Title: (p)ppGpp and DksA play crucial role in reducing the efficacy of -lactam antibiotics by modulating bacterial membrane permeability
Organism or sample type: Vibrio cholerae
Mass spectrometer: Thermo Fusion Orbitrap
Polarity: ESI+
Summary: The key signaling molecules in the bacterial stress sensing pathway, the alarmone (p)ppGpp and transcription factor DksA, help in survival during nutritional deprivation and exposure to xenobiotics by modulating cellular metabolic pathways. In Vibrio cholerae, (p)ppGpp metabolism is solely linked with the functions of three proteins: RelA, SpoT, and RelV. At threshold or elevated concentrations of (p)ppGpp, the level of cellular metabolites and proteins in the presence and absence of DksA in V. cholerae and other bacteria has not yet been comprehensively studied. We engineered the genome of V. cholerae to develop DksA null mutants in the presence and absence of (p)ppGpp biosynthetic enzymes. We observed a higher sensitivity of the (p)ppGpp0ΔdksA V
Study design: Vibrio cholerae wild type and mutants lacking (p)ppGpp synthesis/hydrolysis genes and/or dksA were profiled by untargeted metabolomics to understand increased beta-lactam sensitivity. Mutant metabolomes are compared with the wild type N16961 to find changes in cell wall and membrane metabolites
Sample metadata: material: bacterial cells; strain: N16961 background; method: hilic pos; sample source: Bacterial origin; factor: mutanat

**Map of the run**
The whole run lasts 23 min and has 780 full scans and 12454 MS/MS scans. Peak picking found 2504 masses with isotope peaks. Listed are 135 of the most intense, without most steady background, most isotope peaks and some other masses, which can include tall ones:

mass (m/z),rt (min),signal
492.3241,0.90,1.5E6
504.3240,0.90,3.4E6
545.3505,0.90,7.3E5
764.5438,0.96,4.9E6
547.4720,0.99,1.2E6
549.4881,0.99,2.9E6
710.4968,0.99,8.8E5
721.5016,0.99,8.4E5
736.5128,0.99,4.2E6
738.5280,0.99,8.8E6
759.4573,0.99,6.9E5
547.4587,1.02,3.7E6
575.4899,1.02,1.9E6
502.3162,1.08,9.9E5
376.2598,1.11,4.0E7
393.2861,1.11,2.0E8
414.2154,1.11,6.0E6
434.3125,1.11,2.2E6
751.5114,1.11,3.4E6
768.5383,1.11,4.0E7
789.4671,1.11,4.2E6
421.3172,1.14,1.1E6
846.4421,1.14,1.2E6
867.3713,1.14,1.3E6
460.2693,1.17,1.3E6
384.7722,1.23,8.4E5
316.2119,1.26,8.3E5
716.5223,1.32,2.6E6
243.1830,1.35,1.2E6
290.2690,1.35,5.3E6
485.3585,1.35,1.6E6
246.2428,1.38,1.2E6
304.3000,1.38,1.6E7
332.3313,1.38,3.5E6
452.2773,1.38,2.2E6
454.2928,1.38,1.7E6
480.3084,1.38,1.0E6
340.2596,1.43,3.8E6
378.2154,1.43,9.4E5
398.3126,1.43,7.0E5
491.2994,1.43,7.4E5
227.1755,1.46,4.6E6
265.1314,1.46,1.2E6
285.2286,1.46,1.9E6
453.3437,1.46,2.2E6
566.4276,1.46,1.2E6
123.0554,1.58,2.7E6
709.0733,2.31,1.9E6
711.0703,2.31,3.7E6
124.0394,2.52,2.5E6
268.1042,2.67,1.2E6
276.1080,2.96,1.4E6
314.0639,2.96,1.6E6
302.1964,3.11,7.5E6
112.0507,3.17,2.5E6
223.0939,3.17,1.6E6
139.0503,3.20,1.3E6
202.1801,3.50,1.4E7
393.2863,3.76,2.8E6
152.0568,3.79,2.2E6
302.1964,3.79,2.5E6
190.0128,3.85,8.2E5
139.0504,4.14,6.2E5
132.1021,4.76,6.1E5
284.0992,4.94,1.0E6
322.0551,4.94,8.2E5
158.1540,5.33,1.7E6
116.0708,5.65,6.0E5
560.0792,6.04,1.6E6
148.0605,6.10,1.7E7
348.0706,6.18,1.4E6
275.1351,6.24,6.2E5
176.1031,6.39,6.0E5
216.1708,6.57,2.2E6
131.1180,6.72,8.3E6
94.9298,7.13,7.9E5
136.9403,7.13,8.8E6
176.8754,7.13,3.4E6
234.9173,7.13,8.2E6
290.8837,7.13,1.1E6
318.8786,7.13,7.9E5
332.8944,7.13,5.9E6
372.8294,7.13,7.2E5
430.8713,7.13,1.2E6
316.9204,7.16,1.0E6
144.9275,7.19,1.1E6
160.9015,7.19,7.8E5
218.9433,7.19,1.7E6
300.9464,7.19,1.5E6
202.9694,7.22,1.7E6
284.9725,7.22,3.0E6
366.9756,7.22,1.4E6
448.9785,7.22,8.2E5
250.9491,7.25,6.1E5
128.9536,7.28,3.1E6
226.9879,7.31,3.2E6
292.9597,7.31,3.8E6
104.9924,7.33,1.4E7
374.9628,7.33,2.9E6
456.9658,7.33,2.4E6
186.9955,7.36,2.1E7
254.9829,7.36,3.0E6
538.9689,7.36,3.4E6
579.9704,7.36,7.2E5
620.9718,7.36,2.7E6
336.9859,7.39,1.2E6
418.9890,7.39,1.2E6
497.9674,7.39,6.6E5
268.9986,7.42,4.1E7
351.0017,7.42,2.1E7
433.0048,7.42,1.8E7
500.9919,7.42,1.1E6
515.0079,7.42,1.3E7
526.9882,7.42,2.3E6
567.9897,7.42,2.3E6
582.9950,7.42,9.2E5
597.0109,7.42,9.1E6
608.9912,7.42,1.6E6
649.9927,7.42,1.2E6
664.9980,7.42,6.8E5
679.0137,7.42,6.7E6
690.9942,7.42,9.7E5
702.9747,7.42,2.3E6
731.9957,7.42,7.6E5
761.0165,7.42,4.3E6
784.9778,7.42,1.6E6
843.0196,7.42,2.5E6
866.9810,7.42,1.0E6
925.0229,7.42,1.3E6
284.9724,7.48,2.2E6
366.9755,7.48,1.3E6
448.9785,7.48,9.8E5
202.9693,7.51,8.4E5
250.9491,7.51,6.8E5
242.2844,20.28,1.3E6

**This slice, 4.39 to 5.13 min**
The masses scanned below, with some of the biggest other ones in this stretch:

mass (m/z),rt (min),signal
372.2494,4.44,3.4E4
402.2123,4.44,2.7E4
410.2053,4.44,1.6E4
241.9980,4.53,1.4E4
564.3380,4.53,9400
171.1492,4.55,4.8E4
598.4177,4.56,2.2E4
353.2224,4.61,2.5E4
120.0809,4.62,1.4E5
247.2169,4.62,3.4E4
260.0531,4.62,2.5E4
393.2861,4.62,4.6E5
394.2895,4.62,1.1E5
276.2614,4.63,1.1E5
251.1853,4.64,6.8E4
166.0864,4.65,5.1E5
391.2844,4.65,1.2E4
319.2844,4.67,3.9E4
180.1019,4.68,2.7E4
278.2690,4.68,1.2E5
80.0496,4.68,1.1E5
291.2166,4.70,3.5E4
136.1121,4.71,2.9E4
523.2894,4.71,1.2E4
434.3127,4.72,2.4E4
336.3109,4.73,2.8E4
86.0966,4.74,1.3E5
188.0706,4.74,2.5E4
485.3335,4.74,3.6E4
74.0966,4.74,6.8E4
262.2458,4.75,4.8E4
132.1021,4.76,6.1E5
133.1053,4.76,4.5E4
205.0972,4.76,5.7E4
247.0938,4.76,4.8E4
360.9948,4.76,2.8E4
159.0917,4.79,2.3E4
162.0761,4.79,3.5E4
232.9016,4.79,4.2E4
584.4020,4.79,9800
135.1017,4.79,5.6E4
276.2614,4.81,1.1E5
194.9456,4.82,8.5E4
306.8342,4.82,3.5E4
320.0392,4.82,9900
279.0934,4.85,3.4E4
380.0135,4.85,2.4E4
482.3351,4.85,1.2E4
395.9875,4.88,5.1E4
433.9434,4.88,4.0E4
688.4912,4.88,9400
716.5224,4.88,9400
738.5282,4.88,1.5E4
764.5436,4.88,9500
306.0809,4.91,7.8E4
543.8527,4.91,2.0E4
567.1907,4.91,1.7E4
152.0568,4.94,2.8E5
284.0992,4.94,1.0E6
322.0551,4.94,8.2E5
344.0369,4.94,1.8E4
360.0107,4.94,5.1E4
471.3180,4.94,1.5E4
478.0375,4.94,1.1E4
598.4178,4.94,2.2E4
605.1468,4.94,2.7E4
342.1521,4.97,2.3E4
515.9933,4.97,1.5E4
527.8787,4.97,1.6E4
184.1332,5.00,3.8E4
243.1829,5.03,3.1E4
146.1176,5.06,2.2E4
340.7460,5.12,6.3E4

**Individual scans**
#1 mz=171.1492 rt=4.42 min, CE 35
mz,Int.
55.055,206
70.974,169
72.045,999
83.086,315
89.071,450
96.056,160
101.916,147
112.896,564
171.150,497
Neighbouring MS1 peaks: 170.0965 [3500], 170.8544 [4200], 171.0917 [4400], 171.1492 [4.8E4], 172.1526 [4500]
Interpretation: Tentatively 3-Cyclohexyl-1,1-dimethylurea, CN(C)C(=O)NC1CCCCC1 (C9H18N2O, [M+H]+).
Chance of each structure for C9H18N2O [M+H]+:
- 3-Cyclohexyl-1,1-dimethylurea, CN(C)C(=O)NC1CCCCC1, p=59%
- N,N,4,4,6-pentamethyl-5,6-dihydro-1,3-oxazin-2-amine, CC1CC(C)(C)N=C(N(C)C)O1, p=5%
- not listed, p=36%
Annotated peaks:
- m/z 171.150 C9H19N2O+ precursor
- m/z 89.071 C3H9N2O+
- m/z 83.086 C6H11+
- m/z 72.045 C3H6NO+
- m/z 55.055 C4H7+

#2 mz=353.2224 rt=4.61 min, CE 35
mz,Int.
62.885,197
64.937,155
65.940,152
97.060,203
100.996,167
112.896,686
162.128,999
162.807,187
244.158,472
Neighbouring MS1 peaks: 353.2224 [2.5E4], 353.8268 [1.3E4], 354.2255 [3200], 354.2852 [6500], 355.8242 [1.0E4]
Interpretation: Tentative composition C22H29N2O2+. Much of the strong signal is not assigned to this ion.

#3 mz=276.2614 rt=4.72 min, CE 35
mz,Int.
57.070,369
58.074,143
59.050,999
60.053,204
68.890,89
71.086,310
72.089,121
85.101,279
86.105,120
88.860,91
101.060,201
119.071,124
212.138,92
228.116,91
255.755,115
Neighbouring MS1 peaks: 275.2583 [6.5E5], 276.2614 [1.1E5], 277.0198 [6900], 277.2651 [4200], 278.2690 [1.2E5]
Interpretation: Likely formula C16H34O3 ([M+H]+, ion C16H35O3+). What was isolated is the M+1 isotope of that ion.

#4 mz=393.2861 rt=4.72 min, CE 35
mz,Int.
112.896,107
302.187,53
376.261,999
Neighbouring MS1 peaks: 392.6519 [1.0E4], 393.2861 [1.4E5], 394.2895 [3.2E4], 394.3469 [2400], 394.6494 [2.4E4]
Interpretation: [M+NH4]+ of C21H33N3O3; a weak lead is CC(C)(C)C(=O)Nc1cc(NC(=O)C(C)(C)C)cc(NC(=O)C(C)(C)C)c1 or something close to it. Likely class: Benzene and substituted derivatives.
Chance of each structure for C21H33N3O3 [M+NH4]+:
- CC(C)(C)C(=O)Nc1cc(NC(=O)C(C)(C)C)cc(NC(=O)C(C)(C)C)c1, p=36%
- not listed, p=64%
Annotated peaks:
- m/z 376.261 C21H34N3O3+

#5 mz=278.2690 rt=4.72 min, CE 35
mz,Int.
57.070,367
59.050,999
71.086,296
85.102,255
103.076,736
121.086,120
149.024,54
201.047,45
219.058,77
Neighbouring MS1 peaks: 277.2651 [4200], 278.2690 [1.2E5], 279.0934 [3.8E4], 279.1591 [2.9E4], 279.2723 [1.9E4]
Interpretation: [M+NH4]+ of C15H32O3; a weak lead is 1-[2-(2-methoxyethoxy)ethoxy]decane, CCCCCCCCCCOCCOCCOC or something close to it. Likely class: Organooxygen compounds.
Annotated peaks:
- m/z 121.086 C5H13O3+
- m/z 103.076 C5H11O2+
- m/z 85.102 C6H13+
- m/z 71.086 C5H11+
- m/z 59.050 C3H7O+
- m/z 57.070 C4H9+

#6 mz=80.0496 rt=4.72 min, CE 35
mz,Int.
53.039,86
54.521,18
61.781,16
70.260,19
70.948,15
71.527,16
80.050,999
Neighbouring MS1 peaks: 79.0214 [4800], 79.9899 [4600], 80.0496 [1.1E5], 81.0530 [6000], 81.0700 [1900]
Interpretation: Ion formula C5H6N+; adduct and structure open. A better scan would help confirm this.
Annotated peaks:
- m/z 80.050 C5H6N+ precursor
- m/z 53.039 C4H5+

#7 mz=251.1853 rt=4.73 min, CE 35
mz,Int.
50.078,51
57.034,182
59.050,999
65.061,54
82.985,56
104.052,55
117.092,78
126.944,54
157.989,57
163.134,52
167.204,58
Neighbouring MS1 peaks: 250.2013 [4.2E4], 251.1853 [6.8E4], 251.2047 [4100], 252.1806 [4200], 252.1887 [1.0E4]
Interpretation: [M+H]+ of C12H26O5; a weak lead is Tetrapropylene glycol, CC(O)COC(C)COC(C)COC(C)CO or something close to it. Likely class: Organooxygen compounds.
Chance of each structure for C12H26O5 [M+H]+:
- Tetrapropylene glycol, CC(O)COC(C)COC(C)COC(C)CO, p=37%
- CC(O)COCC(C)OC(C)COCC(C)O, p=7%
- 1-[2-[2-(2-hydroxypropoxy)propoxy]propoxy]propan-2-ol, CC(O)COCC(C)OCC(C)OCC(C)O, p=6%
- 3-[3-[3-(3-hydroxypropoxy)propoxy]propoxy]propan-1-ol, OCCCOCCCOCCCOCCCO, p=4%
- not listed, p=46%
Annotated peaks:
- m/z 163.134 C8H19O3+
- m/z 117.092 C6H13O2+
- m/z 59.050 C3H7O+
- m/z 57.034 C3H5O+

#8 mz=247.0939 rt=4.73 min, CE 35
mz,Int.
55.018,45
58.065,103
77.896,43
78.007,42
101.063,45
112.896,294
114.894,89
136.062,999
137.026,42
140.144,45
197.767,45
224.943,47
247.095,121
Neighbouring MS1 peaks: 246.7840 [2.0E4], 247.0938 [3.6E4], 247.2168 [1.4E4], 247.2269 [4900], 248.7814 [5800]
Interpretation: Formula: undetermined. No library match. The spectrum may be mixed.

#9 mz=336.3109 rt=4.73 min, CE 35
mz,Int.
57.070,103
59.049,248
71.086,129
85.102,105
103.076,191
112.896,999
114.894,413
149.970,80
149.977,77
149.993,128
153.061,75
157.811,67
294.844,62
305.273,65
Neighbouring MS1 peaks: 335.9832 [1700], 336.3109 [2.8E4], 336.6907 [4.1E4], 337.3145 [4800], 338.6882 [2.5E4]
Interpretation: Tentative composition C18H42NO4+. Much of the strong signal is not assigned to this ion. The spectrum may be mixed.

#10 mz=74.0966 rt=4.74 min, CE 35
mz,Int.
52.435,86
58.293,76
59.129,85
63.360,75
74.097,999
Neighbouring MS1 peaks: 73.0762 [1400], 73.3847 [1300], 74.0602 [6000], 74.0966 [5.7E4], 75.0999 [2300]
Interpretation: Ion formula C4H12N+; adduct and structure open. A better scan would help confirm this.

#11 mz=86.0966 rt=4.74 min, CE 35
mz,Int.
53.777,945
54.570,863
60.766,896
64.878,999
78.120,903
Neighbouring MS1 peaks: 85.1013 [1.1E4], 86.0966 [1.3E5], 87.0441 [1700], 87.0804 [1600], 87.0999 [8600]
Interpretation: Ion formula C5H12N+; adduct and structure open. May be an in-source fragment. Much of the strong signal is not assigned to this ion.

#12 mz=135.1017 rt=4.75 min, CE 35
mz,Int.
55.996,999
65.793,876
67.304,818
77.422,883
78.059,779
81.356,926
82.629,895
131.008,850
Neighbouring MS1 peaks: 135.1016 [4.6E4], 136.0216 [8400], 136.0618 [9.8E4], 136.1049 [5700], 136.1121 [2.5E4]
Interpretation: Tentative composition C6H15O3+. Much of the strong signal is not assigned to this ion.

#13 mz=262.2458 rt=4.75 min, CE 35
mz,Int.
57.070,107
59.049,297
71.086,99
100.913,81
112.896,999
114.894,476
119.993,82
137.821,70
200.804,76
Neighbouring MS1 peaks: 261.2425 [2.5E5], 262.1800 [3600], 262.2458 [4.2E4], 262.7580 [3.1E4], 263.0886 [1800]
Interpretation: Ion formula C15H33O3+; adduct and structure open. What was isolated is the M+1 isotope of that ion.

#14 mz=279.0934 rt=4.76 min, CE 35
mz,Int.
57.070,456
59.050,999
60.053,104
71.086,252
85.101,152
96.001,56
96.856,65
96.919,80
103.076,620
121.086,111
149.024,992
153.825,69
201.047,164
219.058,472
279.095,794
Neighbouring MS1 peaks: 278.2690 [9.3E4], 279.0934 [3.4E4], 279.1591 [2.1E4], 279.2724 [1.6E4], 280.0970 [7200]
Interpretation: Tentative composition C18H16OP+. The spectrum may be mixed.

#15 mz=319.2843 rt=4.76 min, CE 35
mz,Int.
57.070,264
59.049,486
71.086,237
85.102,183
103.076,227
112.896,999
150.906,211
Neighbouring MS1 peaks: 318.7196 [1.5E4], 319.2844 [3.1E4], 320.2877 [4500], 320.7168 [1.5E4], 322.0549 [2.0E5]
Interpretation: Formula: undetermined. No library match.

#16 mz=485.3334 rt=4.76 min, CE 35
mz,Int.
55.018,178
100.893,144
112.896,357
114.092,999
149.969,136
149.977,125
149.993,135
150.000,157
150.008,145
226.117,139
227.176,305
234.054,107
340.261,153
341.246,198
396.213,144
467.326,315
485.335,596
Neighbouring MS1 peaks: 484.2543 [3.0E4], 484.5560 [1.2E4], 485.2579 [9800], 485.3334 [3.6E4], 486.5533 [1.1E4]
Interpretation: Neutral losses: H2O to 467.326. Formula: undetermined. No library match.

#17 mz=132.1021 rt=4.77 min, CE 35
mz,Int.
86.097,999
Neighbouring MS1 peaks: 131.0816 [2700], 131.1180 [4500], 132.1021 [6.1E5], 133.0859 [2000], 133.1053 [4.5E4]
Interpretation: Likely formula C6H13NO2 ([M+H]+, ion C6H14NO2+). A better scan would help confirm this.
Chance of each structure for C6H13NO2 [M+H]+:
- Leucine, CC(C)CC(N)C(=O)O, p=42%
- Isoleucine, CCC(C)C(N)C(=O)O, p=11%
- Norleucine, CCCCC(N)C(=O)O, p=3%
- not listed, p=44%
Annotated peaks:
- m/z 86.097 C5H12N+

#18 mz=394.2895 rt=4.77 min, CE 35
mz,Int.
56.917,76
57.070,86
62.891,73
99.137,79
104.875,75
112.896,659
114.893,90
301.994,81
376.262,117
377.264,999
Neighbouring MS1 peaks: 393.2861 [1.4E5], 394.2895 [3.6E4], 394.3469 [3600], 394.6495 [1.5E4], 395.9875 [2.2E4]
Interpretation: Tentative composition C21H37N4O3+. What was isolated is the M+1 isotope of that ion.

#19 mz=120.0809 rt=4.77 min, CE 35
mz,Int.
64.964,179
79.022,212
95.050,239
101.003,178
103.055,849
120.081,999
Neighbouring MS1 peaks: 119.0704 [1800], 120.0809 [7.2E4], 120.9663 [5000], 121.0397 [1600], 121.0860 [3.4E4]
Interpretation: Neutral losses: NH3 to 103.055. Formula: undetermined. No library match.

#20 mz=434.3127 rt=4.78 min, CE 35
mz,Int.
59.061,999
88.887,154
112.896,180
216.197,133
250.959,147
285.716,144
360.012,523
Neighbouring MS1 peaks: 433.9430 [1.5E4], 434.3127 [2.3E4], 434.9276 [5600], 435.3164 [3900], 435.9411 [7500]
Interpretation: Tentative composition C23H40N5O3+. This ion alone may not settle the call. Much of the strong signal is not assigned to this ion.

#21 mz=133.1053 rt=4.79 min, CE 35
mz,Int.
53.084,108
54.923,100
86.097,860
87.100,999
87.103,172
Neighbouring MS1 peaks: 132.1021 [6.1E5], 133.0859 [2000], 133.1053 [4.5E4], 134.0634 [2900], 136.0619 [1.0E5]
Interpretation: Ion formula C6H14NO2+; adduct and structure open. What was isolated is the M+1 isotope of that ion.

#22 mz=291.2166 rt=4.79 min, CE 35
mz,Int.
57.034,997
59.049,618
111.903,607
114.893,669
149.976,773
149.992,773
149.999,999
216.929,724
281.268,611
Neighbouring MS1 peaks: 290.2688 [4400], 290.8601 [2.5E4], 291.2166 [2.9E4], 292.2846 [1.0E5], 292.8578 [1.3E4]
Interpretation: Tentative composition C15H31O5+. Much of the strong signal is not assigned to this ion.

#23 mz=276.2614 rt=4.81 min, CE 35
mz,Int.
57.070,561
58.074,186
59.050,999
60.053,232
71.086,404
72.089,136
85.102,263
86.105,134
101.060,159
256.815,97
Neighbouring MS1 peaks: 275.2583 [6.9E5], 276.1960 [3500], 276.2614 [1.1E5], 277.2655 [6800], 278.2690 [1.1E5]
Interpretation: Likely formula C16H34O3 ([M+H]+, ion C16H35O3+). What was isolated is the M+1 isotope of that ion.

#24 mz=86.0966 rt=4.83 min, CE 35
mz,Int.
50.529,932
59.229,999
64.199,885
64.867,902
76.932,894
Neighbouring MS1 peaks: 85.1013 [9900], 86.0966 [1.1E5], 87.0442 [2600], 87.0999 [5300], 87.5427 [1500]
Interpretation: Appears at about the same time as scan 17, whose fragments include this mass, so it may be a piece formed before the scan. Going by this scan only: Ion formula C5H12N+; adduct and structure open. May be an in-source fragment. Much of the strong signal is not assigned to this ion.

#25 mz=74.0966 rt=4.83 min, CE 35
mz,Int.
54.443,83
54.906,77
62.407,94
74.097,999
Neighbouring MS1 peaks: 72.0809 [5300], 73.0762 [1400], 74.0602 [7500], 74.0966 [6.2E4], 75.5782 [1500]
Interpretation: Ion formula C4H12N+; adduct and structure open. A better scan would help confirm this.

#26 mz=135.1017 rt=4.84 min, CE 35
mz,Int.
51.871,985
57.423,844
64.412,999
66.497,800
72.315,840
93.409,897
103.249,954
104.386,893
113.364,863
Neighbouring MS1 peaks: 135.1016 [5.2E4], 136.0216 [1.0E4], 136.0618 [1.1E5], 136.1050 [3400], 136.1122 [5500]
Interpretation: Ion formula C6H15O3+; adduct and structure open. A better scan would help confirm this. Much of the strong signal is not assigned to this ion.

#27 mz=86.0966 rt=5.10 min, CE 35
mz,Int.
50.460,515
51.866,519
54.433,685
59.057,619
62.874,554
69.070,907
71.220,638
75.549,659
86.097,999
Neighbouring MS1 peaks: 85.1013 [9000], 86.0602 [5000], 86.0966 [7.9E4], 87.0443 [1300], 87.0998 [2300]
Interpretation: This mass peaks at the same time as that of scan 17, whose fragments include this mass, so it may be a piece formed before the scan. Without that clue: Ion formula C5H12N+; adduct and structure open. A better scan would help confirm this. Much of the strong signal is not assigned to this ion.

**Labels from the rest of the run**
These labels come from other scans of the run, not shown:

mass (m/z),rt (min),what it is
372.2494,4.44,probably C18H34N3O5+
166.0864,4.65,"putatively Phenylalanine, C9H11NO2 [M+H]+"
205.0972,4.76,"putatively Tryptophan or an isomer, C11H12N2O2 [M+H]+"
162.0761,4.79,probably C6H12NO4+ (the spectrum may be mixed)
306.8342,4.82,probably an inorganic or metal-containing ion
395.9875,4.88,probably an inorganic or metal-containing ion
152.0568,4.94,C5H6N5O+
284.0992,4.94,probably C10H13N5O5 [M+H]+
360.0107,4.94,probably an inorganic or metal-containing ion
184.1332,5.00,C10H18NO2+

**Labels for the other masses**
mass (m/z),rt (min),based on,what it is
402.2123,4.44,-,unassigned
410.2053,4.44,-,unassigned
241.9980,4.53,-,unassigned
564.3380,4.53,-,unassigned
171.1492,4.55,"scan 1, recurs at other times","tentatively 3-Cyclohexyl-1,1-dimethylurea, C9H18N2O [M+H]+ (perhaps background, or a peak's tail)"
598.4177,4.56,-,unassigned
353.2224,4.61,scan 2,tentatively C22H29N2O2+ (the spectrum may be mixed)
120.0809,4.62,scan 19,unassigned
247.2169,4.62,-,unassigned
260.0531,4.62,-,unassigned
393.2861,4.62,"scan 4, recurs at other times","tentatively CC(C)(C)C(=O)Nc1cc(NC(=O)C(C)(C)C)cc(NC(=O)C(C)(C)C)c1 or an isomer, C21H33N3O3 [M+NH4]+, usually a lab contaminant (perhaps background, or a peak's tail)"
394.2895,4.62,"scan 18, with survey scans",probably an isotope peak of 393.2861
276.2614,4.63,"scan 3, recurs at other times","perhaps an isotope peak of C16H35O3+ (perhaps background, or a peak's tail)"
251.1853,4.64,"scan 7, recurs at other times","tentatively Tetrapropylene glycol or an isomer, C12H26O5 [M+H]+, usually a lab contaminant (perhaps background, or a peak's tail)"
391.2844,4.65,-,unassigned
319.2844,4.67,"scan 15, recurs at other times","unassigned (perhaps background, or a peak's tail)"
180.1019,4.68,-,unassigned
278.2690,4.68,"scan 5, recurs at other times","tentatively 1-[2-(2-methoxyethoxy)ethoxy]decane or an isomer, C15H32O3 [M+NH4]+, usually a lab contaminant (perhaps background, or a peak's tail)"
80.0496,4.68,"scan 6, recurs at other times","probably C5H6N+ (perhaps background, or a peak's tail)"
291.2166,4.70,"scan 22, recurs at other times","tentatively C15H31O5+ (the spectrum may be mixed) (perhaps background, or a peak's tail)"
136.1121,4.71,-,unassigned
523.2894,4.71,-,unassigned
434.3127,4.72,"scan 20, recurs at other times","tentatively C23H40N5O3+ (the spectrum may be mixed) (perhaps background, or a peak's tail)"
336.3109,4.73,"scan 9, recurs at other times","tentatively C18H42NO4+ (the spectrum may be mixed) (perhaps background, or a peak's tail)"
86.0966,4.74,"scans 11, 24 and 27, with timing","C5H12N+, probably an in-source fragment of the molecule that gives 132.1021 (C6H13NO2)"
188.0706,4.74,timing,probably [M+H-NH3]+ of the molecule that gives 205.0972 (putatively Tryptophan or an isomer)
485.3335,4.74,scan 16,unassigned
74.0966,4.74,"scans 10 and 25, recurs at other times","probably C4H12N+ (perhaps background, or a peak's tail)"
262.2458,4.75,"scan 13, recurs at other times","perhaps an isotope peak of C15H33O3+ (perhaps background, or a peak's tail)"
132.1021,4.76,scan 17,probably C6H13NO2 [M+H]+
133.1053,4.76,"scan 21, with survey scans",probably an isotope peak of 132.1021
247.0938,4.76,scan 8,unassigned
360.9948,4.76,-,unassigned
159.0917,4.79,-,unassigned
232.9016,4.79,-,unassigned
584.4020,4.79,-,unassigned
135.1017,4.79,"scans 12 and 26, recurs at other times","tentatively C6H15O3+ (the spectrum may be mixed) (perhaps background, or a peak's tail)"
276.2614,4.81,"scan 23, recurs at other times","perhaps an isotope peak of C16H35O3+ (perhaps background, or a peak's tail)"
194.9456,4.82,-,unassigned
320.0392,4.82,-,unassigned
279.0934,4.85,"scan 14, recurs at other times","tentatively C18H16OP+ (the spectrum may be mixed) (perhaps background, or a peak's tail)"
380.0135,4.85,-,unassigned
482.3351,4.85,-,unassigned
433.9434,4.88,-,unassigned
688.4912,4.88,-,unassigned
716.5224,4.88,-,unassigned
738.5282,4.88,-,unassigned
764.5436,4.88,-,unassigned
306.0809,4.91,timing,probably [M+Na]+ of the molecule that gives 284.0992 (C10H13N5O5)
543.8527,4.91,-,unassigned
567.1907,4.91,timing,probably [2M+H]+ of the molecule that gives 284.0992 (C10H13N5O5)
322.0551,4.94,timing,probably [M+K]+ of the molecule that gives 284.0992 (C10H13N5O5)
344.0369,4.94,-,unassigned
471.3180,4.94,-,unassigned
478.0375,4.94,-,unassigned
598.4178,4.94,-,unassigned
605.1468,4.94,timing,probably [2M+K]+ of the molecule that gives 284.0992 (C10H13N5O5)
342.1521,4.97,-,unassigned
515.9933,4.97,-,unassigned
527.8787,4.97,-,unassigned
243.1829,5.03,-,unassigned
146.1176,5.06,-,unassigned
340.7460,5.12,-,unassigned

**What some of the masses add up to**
- At 4.76 min, 2 masses probably come from one molecule, putatively Tryptophan or an isomer (C11H12N2O2): 205.0972 [M+H]+ and 188.0706 [M+H-NH3]+.
- At 4.76 min, 2 masses probably come from one molecule, C6H13NO2: 132.1021 [M+H]+ and 86.0966 fragment.
- At 4.94 min, 5 masses probably come from one molecule, C10H13N5O5: 284.0992 [M+H]+, 306.0809 [M+Na]+, 322.0551 [M+K]+, 567.1907 [2M+H]+ and 605.1468 [2M+K]+.